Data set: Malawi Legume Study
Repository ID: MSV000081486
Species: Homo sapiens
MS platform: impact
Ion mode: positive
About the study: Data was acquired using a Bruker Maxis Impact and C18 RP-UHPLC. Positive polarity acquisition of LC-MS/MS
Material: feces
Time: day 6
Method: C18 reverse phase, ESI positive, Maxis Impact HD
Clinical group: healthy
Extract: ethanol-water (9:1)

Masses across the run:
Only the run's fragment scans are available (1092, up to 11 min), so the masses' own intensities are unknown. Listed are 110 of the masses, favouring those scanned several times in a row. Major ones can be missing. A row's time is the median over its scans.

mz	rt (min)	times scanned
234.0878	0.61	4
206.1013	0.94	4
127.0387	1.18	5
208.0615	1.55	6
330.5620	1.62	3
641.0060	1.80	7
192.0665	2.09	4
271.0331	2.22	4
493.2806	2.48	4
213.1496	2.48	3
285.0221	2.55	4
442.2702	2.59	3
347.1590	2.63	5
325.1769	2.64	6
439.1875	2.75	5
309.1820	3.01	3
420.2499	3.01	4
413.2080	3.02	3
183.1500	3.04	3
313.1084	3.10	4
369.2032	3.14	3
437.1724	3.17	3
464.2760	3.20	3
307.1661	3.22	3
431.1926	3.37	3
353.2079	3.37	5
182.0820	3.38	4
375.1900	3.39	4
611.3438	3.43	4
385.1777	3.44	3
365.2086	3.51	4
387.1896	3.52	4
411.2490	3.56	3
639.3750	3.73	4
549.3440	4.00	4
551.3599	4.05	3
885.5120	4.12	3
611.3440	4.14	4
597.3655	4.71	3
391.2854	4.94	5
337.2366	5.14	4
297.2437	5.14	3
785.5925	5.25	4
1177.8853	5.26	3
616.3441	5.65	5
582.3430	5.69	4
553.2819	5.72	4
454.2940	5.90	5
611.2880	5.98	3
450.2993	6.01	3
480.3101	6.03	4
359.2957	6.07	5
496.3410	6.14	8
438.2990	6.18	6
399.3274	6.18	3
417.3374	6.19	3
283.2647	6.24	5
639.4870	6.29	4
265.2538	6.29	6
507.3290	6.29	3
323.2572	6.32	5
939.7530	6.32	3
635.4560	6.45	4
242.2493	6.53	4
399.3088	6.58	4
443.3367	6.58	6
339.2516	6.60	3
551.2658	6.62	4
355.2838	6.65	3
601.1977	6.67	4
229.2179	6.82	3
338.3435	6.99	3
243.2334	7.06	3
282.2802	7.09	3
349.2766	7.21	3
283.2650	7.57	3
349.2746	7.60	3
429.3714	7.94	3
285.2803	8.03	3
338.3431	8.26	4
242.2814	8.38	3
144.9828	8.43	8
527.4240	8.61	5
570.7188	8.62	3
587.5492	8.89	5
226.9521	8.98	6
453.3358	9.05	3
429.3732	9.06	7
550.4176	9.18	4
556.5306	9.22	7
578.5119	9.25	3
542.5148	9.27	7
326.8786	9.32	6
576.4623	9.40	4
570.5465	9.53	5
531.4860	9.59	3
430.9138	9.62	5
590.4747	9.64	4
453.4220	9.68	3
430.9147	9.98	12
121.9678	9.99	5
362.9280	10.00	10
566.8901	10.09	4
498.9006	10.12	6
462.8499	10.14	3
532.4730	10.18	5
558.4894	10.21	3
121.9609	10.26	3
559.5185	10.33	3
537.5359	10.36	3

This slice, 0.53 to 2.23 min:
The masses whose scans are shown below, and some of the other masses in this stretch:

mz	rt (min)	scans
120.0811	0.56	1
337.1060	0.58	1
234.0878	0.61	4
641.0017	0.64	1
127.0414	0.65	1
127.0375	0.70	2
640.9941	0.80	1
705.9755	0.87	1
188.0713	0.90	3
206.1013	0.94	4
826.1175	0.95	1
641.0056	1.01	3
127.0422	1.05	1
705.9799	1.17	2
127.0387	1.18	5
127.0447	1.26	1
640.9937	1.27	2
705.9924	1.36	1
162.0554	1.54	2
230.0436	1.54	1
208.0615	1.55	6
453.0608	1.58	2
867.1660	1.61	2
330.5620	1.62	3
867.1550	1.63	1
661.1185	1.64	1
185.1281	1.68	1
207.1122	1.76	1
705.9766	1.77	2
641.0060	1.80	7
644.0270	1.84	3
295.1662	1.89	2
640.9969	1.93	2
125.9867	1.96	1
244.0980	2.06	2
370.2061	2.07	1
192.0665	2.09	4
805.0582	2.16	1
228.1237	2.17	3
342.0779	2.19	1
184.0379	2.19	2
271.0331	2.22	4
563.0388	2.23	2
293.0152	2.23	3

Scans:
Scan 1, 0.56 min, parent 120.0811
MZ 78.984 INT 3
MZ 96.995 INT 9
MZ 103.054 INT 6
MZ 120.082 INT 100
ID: Tentative composition C8H10N+.

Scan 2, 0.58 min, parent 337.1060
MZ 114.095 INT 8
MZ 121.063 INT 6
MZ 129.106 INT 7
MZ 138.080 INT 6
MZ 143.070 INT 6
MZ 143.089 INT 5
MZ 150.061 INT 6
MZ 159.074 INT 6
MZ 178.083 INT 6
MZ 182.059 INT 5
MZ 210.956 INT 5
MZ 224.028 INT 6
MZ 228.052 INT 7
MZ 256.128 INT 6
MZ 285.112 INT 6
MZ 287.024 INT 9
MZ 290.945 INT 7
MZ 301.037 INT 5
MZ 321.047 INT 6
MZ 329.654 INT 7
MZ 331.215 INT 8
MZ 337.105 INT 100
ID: The ion is C18H18NaO5+. This ion alone may not settle the call.

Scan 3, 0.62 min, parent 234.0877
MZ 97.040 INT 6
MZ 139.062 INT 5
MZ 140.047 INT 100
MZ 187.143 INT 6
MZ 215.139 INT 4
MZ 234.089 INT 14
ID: Tentative composition C11H12N3O3+.
Annotated peaks: 97.040 C4H5N2O+; 234.089 C11H12N3O3+ (precursor)

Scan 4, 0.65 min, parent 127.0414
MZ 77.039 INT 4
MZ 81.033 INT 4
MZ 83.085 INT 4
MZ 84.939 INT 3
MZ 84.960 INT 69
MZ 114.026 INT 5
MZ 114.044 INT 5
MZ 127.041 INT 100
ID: Low-mass fragments fit 77.039 C6H5+.

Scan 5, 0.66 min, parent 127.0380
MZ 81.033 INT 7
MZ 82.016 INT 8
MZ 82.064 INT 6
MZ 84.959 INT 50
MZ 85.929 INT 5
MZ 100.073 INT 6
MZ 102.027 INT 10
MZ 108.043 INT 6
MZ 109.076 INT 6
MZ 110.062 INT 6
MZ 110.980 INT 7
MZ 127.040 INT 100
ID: Tentative composition C6H7O3+. This scan alone may not settle the call.

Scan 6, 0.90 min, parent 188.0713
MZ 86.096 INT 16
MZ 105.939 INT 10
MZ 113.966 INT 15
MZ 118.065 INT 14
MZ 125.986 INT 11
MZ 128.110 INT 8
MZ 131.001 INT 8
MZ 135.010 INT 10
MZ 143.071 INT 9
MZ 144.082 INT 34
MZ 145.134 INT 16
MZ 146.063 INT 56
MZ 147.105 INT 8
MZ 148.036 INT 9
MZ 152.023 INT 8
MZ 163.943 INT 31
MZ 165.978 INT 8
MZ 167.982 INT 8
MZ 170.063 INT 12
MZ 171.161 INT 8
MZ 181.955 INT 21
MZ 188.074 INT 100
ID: Losses from the precursor: CO2 to 144.082. Low-mass fragments fit 118.065 C8H8N+.

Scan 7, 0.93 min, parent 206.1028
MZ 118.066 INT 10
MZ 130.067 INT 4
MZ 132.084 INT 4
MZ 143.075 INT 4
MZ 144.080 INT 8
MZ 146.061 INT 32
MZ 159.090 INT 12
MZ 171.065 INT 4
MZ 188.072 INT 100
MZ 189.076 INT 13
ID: Tentative composition C8H16NO5+. This spectrum alone may not be enough to confirm it. Some main peaks are unassigned, so the spectrum may be mixed.

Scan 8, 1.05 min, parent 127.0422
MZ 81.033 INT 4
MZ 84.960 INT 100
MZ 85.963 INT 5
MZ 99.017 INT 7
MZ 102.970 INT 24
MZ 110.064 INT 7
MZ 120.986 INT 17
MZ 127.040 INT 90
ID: Reads as inorganic or metal-containing ion.

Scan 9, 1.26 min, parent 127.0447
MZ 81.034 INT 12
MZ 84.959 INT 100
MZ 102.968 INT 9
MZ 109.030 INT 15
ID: Reads as inorganic or metal-containing ion.

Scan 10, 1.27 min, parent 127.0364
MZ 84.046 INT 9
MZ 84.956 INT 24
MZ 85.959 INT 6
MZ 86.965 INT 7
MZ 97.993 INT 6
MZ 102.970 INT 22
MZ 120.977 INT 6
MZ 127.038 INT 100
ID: Reads as inorganic or metal-containing ion.

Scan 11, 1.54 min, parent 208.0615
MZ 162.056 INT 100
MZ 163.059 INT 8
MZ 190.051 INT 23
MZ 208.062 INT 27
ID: The ion is C10H10NO4+.
Annotated peaks: 162.056 C9H8NO2+; 190.051 C10H8NO3+; 208.062 C10H10NO4+ (precursor)

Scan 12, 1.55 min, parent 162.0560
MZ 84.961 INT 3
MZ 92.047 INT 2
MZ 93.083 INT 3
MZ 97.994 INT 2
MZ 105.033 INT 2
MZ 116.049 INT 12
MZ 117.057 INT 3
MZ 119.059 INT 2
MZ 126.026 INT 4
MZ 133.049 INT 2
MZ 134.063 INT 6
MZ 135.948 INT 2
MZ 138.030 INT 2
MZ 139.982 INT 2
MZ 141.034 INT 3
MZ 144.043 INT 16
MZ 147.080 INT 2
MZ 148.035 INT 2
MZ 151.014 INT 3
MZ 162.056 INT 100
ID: The ion is C9H8NO2+. Possibly formed in the source.

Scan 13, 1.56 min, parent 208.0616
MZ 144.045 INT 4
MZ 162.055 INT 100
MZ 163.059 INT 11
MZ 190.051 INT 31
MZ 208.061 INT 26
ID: The ion is C10H10NO4+.
Annotated peaks: 144.045 C9H6NO+; 162.055 C9H8NO2+; 190.051 C10H8NO3+; 208.061 C10H10NO4+ (precursor)

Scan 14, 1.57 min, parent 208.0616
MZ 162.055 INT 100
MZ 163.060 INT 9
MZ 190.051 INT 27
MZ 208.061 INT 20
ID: The ion is C10H10NO4+.
Annotated peaks: 162.055 C9H8NO2+; 190.051 C10H8NO3+; 208.061 C10H10NO4+ (precursor)

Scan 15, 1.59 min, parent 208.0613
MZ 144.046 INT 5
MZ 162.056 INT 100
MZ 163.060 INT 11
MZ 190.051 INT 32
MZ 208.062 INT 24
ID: The ion is C10H10NO4+.
Annotated peaks: 144.046 C9H6NO+; 162.056 C9H8NO2+; 190.051 C10H8NO3+; 208.062 C10H10NO4+ (precursor)

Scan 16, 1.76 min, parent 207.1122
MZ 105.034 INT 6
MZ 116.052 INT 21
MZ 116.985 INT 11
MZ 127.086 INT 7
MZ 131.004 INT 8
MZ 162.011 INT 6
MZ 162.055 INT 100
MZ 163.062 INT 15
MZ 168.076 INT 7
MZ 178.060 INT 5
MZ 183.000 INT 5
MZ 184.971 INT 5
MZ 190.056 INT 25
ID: Tentative composition C11H15N2O2+.
Annotated peaks: 105.034 C7H5O+; 127.086 C6H11N2O+; 162.055 C9H8NO2+

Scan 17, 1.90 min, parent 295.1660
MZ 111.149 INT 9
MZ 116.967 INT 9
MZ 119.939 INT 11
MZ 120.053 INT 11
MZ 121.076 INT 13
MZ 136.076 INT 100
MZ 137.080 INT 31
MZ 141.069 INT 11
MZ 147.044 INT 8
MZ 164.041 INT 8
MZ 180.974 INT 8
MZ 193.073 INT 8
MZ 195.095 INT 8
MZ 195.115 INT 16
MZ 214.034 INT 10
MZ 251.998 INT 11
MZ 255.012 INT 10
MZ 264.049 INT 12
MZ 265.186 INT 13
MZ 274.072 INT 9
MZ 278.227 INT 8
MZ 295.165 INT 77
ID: Likely formula C15H22N2O4 ([M+H]+, ion C15H23N2O4+). Class: Carboxylic acids and derivatives.
Annotated peaks: 121.076 C7H9N2+; 136.076 C8H10NO+; 141.069 C11H9+; 147.044 C9H7O2+; 295.165 C15H23N2O4+ (precursor)

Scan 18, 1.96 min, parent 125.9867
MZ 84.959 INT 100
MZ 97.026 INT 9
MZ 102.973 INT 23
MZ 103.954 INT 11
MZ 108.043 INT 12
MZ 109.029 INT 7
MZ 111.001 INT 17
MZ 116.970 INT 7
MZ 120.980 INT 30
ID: Reads as calcium adduct ion (CaC3H4NO2+).

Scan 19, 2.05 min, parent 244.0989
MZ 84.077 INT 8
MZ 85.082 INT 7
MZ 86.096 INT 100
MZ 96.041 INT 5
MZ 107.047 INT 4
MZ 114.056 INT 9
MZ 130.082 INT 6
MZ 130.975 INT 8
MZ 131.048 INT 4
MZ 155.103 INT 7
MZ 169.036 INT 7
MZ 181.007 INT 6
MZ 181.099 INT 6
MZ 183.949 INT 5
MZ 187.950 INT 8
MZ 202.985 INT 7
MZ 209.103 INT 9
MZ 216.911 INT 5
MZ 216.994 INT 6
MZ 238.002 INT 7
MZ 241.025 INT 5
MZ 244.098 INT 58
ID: Low-mass fragments fit 86.096 C5H12N+. Commonly read as 86.096 (leucine or isoleucine immonium), though other structures fit.

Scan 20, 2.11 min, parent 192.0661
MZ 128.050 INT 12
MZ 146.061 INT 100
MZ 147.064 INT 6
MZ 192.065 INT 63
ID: Likely formula C10H9NO3 ([M+H]+, ion C10H10NO3+). This scan alone may not settle the call.
Annotated peaks: 128.050 C9H6N+; 146.061 C9H8NO+; 192.065 C10H10NO3+ (precursor)
Structure candidates for C10H9NO3 [M+H]+, most likely first: 5-hydroxyindole-3-acetic acid, O=C(O)Cc1c[nH]c2ccc(O)cc12 46%; (2-oxo-2,3-dihydro-1H-indol-3-yl)acetic acid, O=C(O)CC1C(O)=Nc2ccccc21 4%; other 50%

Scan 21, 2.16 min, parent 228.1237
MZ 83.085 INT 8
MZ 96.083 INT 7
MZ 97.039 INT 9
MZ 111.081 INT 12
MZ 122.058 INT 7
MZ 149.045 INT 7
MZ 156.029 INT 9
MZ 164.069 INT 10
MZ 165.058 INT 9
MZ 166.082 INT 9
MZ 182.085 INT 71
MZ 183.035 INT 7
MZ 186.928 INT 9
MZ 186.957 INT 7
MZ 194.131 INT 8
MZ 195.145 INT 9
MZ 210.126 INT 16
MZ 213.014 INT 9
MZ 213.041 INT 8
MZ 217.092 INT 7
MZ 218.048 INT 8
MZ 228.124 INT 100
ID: The ion is C11H18NO4+. This scan alone may not settle the call.

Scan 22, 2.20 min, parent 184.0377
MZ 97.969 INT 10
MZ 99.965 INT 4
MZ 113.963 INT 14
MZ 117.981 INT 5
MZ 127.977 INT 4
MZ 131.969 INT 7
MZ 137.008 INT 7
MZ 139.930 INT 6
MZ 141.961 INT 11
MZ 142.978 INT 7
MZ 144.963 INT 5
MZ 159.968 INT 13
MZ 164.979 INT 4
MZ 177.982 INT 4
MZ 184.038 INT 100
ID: Tentative composition C9H7NNaO2+. This ion alone may not settle the call.

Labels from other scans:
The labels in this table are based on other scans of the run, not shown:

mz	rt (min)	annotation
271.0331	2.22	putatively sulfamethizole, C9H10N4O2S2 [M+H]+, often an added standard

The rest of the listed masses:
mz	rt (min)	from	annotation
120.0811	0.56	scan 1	tentatively C8H10N+
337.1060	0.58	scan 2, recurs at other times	probably C18H18NaO5+ (perhaps background, or a peak's tail)
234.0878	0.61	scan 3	tentatively C11H12N3O3+
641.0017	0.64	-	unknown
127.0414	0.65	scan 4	unknown
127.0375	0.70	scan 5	tentatively C6H7O3+
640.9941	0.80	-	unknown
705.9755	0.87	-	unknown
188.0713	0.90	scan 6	unknown
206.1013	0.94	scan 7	tentatively C8H16NO5+ (the spectrum may be mixed)
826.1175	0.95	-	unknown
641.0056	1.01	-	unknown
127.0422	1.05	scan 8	probably an inorganic or metal-containing ion
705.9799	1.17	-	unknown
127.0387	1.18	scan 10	probably an inorganic or metal-containing ion
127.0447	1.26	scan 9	probably an inorganic or metal-containing ion
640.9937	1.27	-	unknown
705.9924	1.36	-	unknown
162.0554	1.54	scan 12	probably C9H8NO2+
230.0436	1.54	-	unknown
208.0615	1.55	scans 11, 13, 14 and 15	C10H10NO4+
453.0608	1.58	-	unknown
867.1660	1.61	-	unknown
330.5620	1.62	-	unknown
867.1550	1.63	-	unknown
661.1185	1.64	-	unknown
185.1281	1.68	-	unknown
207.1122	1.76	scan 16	tentatively C11H15N2O2+
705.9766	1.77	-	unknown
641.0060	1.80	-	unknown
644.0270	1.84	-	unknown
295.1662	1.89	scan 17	probably C15H22N2O4 [M+H]+
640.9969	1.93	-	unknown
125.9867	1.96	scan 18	probably a calcium adduct ion
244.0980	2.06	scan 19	unknown
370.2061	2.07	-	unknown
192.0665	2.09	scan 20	probably C10H9NO3 [M+H]+
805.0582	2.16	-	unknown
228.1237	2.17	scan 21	probably C11H18NO4+
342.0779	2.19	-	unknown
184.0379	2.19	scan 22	tentatively C9H7NNaO2+
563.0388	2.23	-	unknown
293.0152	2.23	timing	probably [M+Na]+ of the molecule that gives 271.0331 (putatively sulfamethizole), often an added standard

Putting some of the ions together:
- At 2.22 min, 2 masses probably come from one molecule, putatively sulfamethizole (C9H10N4O2S2), often an added standard: 271.0331 [M+H]+ and 293.0152 [M+Na]+.